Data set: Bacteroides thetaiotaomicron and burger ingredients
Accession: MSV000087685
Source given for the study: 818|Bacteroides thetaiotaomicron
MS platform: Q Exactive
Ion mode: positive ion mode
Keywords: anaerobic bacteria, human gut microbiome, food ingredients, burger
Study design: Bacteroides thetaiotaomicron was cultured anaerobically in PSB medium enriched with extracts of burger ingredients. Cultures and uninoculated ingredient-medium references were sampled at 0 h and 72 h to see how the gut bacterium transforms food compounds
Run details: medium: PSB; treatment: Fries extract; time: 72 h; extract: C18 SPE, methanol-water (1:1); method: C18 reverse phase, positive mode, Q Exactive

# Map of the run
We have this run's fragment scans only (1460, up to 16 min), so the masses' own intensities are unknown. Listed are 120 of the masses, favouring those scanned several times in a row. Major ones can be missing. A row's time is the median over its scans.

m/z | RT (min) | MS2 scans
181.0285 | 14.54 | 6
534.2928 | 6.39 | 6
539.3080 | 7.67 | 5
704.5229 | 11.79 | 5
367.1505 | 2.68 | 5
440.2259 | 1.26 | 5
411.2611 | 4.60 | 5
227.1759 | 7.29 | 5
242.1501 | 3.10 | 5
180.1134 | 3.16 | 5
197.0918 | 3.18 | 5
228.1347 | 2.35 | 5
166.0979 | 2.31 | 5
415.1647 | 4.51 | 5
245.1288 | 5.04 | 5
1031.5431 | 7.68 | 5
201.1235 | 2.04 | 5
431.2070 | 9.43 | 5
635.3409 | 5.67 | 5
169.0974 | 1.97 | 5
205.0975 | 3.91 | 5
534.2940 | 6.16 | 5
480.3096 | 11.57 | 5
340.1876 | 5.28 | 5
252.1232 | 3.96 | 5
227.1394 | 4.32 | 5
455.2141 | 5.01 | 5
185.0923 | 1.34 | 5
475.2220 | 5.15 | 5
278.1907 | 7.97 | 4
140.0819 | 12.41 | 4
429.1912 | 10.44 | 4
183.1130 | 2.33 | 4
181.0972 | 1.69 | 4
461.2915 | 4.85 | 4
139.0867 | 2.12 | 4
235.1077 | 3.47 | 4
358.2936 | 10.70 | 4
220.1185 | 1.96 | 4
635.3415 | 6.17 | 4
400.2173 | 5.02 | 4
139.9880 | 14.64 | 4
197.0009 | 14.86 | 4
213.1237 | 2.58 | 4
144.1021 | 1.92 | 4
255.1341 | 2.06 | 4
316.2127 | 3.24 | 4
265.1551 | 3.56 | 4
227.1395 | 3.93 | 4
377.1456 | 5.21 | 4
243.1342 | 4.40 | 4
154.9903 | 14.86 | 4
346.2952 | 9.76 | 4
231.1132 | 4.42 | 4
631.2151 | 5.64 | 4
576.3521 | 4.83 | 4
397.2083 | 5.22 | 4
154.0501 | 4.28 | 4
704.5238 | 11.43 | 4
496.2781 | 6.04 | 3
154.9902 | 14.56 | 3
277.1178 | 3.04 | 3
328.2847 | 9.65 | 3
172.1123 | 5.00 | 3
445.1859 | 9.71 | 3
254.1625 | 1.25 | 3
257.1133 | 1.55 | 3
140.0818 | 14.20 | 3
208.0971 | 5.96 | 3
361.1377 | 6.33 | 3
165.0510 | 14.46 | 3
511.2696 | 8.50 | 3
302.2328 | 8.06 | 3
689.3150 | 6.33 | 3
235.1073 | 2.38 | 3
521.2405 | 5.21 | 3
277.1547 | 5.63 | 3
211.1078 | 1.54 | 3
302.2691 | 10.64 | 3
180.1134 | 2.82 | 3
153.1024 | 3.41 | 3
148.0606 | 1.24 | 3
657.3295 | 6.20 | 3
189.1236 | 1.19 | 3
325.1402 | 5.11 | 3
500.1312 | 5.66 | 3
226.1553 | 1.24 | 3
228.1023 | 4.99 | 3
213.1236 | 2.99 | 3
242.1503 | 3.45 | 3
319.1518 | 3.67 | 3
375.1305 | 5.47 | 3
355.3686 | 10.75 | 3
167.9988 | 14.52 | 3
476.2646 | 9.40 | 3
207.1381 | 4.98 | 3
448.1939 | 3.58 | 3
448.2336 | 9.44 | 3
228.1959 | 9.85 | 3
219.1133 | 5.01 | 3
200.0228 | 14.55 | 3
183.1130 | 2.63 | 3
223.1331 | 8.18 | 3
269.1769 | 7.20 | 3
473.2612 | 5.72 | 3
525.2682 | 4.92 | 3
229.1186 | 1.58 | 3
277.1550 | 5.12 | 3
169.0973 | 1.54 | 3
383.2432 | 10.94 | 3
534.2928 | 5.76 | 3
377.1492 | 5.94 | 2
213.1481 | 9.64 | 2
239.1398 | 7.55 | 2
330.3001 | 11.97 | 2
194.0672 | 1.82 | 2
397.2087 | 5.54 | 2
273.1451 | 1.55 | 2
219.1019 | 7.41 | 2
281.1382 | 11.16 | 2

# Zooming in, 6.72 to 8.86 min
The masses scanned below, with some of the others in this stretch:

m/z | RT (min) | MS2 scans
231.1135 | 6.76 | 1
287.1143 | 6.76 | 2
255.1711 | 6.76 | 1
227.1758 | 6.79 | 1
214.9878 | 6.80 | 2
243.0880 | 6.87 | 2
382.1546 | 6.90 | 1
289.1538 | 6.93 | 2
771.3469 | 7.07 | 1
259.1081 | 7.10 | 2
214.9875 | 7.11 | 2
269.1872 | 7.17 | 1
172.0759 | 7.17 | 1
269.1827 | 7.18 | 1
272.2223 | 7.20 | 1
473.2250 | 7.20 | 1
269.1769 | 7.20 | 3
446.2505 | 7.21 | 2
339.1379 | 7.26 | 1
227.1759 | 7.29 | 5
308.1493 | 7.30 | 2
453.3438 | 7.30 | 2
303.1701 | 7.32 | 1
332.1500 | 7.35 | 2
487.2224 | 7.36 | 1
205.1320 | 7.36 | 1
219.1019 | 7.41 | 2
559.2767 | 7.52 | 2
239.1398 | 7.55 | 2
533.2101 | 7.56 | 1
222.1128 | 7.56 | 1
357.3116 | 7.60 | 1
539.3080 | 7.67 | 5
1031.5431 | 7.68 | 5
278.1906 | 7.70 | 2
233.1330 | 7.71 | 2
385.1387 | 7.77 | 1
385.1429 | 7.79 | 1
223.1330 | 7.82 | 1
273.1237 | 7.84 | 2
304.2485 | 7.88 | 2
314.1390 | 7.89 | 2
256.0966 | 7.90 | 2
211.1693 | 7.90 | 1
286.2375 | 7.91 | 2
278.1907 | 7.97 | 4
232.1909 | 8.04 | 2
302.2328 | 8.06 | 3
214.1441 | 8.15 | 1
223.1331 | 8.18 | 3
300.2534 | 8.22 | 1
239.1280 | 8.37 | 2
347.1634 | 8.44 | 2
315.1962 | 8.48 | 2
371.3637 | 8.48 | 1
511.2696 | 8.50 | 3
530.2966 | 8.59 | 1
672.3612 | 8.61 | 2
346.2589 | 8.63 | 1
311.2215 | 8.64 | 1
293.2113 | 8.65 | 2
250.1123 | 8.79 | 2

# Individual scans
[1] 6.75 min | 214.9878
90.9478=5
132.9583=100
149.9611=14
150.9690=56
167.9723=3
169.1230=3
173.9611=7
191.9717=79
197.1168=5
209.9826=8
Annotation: Likely inorganic or metal-containing ion. Confidence 0.80.

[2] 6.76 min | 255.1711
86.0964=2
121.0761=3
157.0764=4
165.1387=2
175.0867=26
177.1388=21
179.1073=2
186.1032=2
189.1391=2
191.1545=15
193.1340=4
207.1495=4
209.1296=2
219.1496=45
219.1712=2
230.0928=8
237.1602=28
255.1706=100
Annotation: Precursor loses H2O to 237.1602, 2 H2O to 219.1496, CH2O2 + H2O to 191.1545. Formula candidates: C13H23N2O3+, score 0.90. If right, neutral C13H22N2O3, [M+H]+. If C13H23N2O3+: assigned ions: 237.1602 C13H21N2O2+, 219.1496 C13H19N2O+, 207.1495 C12H19N2O+, 193.1340 C11H17N2O+, 191.1545 C12H19N2+, 179.1073 C11H15O2+, 177.1388 C11H17N2+, 175.0867 C10H11N2O+, 157.0764 C10H9N2+, 121.0761 C7H9N2+, 86.0964 C5H12N+.

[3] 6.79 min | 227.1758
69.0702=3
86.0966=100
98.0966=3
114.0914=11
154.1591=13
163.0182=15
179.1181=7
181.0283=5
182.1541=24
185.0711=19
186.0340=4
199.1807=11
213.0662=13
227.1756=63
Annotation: Tentatively Cyclo(L-leucyl-leucyl), CC(C)CC1NC(=O)C(CC(C)C)NC1=O or a related isomer (C12H22N2O2, [M+H]+). Confidence 0.54. Likely class: Carboxylic acids and derivatives.
Fragment ions: 86.0966: C5H12N+; 114.0914: C6H12NO+; 154.1591: C10H20N+; 179.1181: C10H15N2O+; 182.1541: C11H20NO+; 199.1807: C11H23N2O+; 227.1756: precursor

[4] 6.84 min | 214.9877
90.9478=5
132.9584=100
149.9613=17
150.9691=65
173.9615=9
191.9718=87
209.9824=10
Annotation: Likely inorganic or metal-containing ion. Confidence 0.80.

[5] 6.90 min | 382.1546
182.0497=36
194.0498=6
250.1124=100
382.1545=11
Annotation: Likely CSc1nc(NCC=C(C)C)c2ncn(C3OC(CO)C(O)C3O)c2n1 (C16H23N5O4S, [M+H]+). Confidence 0.74. Likely class: Purine nucleosides.
Structure candidates for C16H23N5O4S [M+H]+, most likely first: CSc1nc(NCC=C(C)C)c2ncn(C3OC(CO)C(O)C3O)c2n1 74%; not listed 26%
Fragment ions: 182.0497: C6H8N5S+; 194.0498: C7H8N5S+; 250.1124: C11H16N5S+ (*n1cnc2c(NCC=C(C)C)nc(SC)nc21); 382.1545: precursor

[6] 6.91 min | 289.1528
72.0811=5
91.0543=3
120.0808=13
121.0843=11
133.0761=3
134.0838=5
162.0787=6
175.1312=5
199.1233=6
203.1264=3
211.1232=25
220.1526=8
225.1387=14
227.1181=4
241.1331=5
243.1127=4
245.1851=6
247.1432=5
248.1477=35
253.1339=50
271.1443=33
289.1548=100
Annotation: Fragments with one fitting formula: 133.0761 C8H9N2+, 120.0808 C8H10N+, 91.0543 C7H7+, 72.0811 C4H10N+.

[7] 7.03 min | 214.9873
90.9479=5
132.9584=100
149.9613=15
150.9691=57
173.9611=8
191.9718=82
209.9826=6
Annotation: Likely inorganic or metal-containing ion. Confidence 0.80.

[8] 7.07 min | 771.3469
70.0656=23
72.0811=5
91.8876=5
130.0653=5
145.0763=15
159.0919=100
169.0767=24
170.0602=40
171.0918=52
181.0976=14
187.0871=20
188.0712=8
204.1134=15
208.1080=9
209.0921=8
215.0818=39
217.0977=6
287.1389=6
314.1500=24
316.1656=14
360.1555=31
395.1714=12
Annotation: Fragments with one fitting formula: 171.0918 C11H11N2+, 169.0767 C11H9N2+, 159.0919 C10H11N2+, 145.0763 C9H9N2+, 70.0656 C4H8N+.

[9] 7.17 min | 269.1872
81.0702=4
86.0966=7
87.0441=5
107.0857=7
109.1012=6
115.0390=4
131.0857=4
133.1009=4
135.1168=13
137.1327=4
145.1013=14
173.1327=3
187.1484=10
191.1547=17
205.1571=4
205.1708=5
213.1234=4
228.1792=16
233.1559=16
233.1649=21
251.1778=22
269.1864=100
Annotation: Tentative composition C14H25N2O3+. This scan alone may not settle the call. Confidence 0.65.
Fragment ions: 81.0702: C6H9+; 86.0966: C5H12N+; 87.0441: C4H7O2+; 107.0857: C8H11+; 109.1012: C8H13+; 115.0390: C5H7O3+; 131.0857: C10H11+; 133.1009: C10H13+; 135.1168: C10H15+; 137.1327: C10H17+; 145.1013: C11H13+; 173.1327: C13H17+; 191.1547: C12H19N2+; 205.1708: C13H21N2+; 213.1234: C10H17N2O3+; 233.1649: C14H21N2O+; 269.1864: precursor

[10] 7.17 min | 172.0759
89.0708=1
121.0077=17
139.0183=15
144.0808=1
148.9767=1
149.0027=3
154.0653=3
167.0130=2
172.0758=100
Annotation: Tentative composition C11H10NO+. The call may need more than this one scan.

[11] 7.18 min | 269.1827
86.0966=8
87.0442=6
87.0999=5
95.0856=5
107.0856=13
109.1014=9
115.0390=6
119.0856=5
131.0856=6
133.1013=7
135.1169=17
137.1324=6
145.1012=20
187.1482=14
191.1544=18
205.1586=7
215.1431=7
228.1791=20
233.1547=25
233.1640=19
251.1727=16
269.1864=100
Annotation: Precursor loses H2O to 251.1727. Fragments with one fitting formula: 87.0442 C4H7O2+, 86.0966 C5H12N+.

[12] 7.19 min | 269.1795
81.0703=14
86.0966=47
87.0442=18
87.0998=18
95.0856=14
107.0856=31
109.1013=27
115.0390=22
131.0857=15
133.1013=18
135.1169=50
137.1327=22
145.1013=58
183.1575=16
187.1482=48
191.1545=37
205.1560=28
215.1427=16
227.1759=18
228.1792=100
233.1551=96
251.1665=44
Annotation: Fragments with one fitting formula: 137.1327 C10H17+, 135.1169 C10H15+, 133.1013 C10H13+, 109.1013 C8H13+, 107.0856 C8H11+, 95.0856 C7H11+, 86.0966 C5H12N+, 81.0703 C6H9+.

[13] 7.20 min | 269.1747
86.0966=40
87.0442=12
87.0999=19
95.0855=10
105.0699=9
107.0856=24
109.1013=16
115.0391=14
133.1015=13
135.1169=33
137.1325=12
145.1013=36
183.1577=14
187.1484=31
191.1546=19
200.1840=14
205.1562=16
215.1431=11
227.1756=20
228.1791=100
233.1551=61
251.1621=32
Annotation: Precursor loses 3 H2O to 215.1431, C5H8O4 to 137.1325. Fragments with one fitting formula: 137.1325 C10H17+, 135.1169 C10H15+, 133.1015 C10H13+, 115.0391 C5H7O3+, 109.1013 C8H13+, 107.0856 C8H11+, 105.0699 C8H9+, 95.0855 C7H11+, 87.0442 C4H7O2+, 86.0966 C5H12N+.

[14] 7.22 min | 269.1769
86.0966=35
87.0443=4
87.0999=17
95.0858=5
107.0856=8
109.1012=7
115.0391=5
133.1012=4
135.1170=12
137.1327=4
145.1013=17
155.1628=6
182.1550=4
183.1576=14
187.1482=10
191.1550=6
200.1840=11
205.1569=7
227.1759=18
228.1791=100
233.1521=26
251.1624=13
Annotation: Fragments with one fitting formula: 135.1170 C10H15+, 109.1012 C8H13+, 107.0856 C8H11+, 86.0966 C5H12N+.

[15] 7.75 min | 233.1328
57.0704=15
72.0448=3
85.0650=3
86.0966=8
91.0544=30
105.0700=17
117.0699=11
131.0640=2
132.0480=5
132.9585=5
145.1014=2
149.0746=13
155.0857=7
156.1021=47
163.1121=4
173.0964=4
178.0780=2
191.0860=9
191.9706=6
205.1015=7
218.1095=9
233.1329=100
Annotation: Precursor loses C2H4 to 205.1015, C3H6 to 191.0860, C6H6 to 155.0857. Fragments with one fitting formula: 156.1021 C8H14NO2+, 155.0857 C12H11+, 86.0966 C5H12N+, 85.0650 C5H9O+, 72.0448 C3H6NO+, 57.0704 C4H9+.

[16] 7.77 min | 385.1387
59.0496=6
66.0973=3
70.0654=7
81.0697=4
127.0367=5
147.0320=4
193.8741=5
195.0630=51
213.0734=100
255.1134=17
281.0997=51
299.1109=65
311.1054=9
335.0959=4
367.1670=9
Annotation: Fragments with one fitting formula: 70.0654 C4H8N+, 59.0496 C3H7O+.

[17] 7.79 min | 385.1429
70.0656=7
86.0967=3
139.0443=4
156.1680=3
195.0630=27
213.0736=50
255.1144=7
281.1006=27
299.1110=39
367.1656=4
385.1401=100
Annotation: Fragments with one fitting formula: 86.0967 C5H12N+, 70.0656 C4H8N+.

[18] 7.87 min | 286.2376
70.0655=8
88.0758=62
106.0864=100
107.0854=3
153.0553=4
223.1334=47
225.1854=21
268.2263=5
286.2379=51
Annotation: A weak lead: FA 12:1 amide of diethanolamine, C16H31NO3, [M+H]+. Confidence 0.54.
Fragment ions: 70.0655: C4H8N+; 88.0758: C4H10NO+; 106.0864: C4H12NO2+; 225.1854: C14H25O2+; 286.2379: precursor

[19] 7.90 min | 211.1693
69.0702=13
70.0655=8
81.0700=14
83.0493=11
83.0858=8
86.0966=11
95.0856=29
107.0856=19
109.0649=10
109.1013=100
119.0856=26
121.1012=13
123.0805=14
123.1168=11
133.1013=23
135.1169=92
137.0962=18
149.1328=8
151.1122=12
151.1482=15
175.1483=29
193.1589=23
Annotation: Precursor loses H2O to 193.1589, 2 H2O to 175.1483, C2H4O2 to 151.1482. Fragments with one fitting formula: 151.1482 C11H19+, 151.1122 C10H15O+, 149.1328 C11H17+, 137.0962 C9H13O+, 135.1169 C10H15+, 123.1168 C9H15+, 123.0805 C8H11O+, 121.1012 C9H13+, 109.1013 C8H13+, 109.0649 C7H9O+, 107.0856 C8H11+, 95.0856 C7H11+, 83.0858 C6H11+, 83.0493 C5H7O+, 81.0700 C6H9+, 69.0702 C5H9+.

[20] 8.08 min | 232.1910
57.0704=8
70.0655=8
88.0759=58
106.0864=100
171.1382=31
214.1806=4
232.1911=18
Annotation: Likely N,N-bis(2-hydroxyethyl)octanamide, CCCCCCCC(=O)N(CCO)CCO (C12H25NO3, [M+H]+). Confidence 0.78. Likely class: Fatty Acyls.
Structure candidates for C12H25NO3 [M+H]+, most likely first: N,N-bis(2-hydroxyethyl)octanamide, CCCCCCCC(=O)N(CCO)CCO 78%; not listed 22%
Fragment ions: 57.0704: C4H9+ (*CCCC); 70.0655: C4H8N+; 88.0759: C4H10NO+; 106.0864: C4H12NO2+ (*N(CCO)CCO); 171.1382: C10H19O2+; 232.1911: precursor

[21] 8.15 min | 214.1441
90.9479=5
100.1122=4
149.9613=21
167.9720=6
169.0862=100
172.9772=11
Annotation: Tentative composition C11H20NO3+. Another ion of the same compound would help confirm this. Confidence 0.53.
Fragment ions: 100.1122: C6H14N+; 169.0862: C9H13O3+

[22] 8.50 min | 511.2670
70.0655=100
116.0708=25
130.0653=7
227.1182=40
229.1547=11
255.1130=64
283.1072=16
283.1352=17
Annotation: Fragments with one fitting formula: 130.0653 C9H8N+, 116.0708 C5H10NO2+, 70.0655 C4H8N+.

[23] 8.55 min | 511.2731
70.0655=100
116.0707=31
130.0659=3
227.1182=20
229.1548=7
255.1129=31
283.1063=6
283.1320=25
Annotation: Fragments with one fitting formula: 116.0707 C5H10NO2+, 70.0655 C4H8N+.

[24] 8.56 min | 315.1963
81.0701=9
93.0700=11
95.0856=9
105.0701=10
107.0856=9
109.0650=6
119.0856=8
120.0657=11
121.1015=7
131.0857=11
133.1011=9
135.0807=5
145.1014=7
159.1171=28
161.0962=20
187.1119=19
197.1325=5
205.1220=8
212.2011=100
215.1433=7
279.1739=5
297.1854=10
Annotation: The ion is C20H27O3+. Much of the strong signal is not assigned to this ion.

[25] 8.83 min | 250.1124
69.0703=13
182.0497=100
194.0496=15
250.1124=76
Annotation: Tentatively N-(3-methylbut-2-enyl)-2-methylsulfanyl-7H-purin-6-amine, CSc1nc(NCC=C(C)C)c2[nH]cnc2n1 (C11H15N5S, [M+H]+). Confidence 0.62.
Structure candidates for C11H15N5S [M+H]+, most likely first: N-(3-methylbut-2-enyl)-2-methylsulfanyl-7H-purin-6-amine, CSc1nc(NCC=C(C)C)c2[nH]cnc2n1 62%; not listed 38%
Fragment ions: 69.0703: C5H9+; 182.0497: C6H8N5S+; 194.0496: C7H8N5S+; 250.1124: precursor

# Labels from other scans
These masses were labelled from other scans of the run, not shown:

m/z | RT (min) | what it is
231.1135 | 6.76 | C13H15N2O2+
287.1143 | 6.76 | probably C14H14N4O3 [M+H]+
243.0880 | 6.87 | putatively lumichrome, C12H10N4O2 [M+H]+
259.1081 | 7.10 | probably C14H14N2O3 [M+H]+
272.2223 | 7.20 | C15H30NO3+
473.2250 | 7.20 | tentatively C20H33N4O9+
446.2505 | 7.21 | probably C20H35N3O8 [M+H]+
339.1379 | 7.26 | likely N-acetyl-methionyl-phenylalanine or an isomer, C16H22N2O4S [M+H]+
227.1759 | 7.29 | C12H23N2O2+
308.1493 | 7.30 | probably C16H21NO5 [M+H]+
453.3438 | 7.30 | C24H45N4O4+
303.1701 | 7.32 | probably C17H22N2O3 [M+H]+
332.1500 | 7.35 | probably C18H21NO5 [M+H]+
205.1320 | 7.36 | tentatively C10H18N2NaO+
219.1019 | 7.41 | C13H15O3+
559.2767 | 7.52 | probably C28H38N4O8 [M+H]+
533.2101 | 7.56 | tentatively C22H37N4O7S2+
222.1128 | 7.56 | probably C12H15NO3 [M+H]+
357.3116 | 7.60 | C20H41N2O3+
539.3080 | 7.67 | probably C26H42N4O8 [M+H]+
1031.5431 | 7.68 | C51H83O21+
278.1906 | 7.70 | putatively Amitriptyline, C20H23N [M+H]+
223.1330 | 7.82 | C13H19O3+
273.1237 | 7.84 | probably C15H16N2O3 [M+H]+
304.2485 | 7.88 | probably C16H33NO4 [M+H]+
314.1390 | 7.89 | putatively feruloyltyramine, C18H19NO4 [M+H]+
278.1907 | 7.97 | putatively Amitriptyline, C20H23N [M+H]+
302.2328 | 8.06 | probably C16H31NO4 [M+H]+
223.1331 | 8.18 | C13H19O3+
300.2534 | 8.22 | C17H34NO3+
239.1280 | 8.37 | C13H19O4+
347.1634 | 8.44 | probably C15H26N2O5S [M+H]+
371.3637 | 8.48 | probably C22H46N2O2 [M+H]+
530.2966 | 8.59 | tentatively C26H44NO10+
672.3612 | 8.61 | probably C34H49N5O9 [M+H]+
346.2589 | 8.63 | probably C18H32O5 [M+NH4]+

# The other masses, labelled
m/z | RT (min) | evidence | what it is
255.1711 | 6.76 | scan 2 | no label
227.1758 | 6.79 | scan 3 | tentatively Cyclo(L-leucyl-leucyl) or an isomer, C12H22N2O2 [M+H]+
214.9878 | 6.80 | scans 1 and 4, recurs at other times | probably an inorganic or metal-containing ion (perhaps background, or a peak's tail)
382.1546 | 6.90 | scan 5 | likely CSc1nc(NCC=C(C)C)c2ncn(C3OC(CO)C(O)C3O)c2n1, C16H23N5O4S [M+H]+
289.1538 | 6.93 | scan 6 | no label
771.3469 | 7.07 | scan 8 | no label
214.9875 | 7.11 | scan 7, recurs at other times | probably an inorganic or metal-containing ion (perhaps background, or a peak's tail)
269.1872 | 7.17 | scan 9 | tentatively C14H25N2O3+
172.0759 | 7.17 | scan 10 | tentatively C11H10NO+
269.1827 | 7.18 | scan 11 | no label
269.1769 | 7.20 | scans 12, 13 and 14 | no label
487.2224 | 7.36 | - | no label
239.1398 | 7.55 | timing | probably [M+NH4]+ of the molecule that gives 222.1128 (C12H15NO3)
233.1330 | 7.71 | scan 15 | no label
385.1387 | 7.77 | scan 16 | no label
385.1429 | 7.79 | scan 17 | no label
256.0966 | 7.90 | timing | probably [M+H-NH3]+ of the molecule that gives 273.1237 (C15H16N2O3)
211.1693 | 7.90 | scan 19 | no label
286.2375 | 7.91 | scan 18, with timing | tentatively FA 12:1 amide of diethanolamine, C16H31NO3 [M+H]+, though it may just be [M+H-H2O]+ of the molecule that gives 304.2485 (C16H33NO4)
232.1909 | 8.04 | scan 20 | likely N,N-bis(2-hydroxyethyl)octanamide, C12H25NO3 [M+H]+, usually a lab contaminant
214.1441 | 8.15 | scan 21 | tentatively C11H20NO3+
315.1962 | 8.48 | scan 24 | probably C20H27O3+ (the spectrum may be mixed)
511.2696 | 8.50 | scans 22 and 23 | no label
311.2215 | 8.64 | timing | probably [M+H-H2O]+ of the molecule that gives 346.2589 (C18H32O5)
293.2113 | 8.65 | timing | probably [M+H-2H2O]+ of the molecule that gives 346.2589 (C18H32O5)
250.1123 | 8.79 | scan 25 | tentatively N-(3-methylbut-2-enyl)-2-methylsulfanyl-7H-purin-6-amine, C11H15N5S [M+H]+

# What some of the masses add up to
- At 7.56 min, 2 masses probably come from one molecule, C12H15NO3: 222.1128 [M+H]+ and 239.1398 [M+NH4]+.
- At 7.84 min, 2 masses probably come from one molecule, C15H16N2O3: 273.1237 [M+H]+ and 256.0966 [M+H-NH3]+.
- At 8.63 min, 3 masses probably come from one molecule, C18H32O5: 346.2589 [M+NH4]+, 311.2215 [M+H-H2O]+ and 293.2113 [M+H-2H2O]+.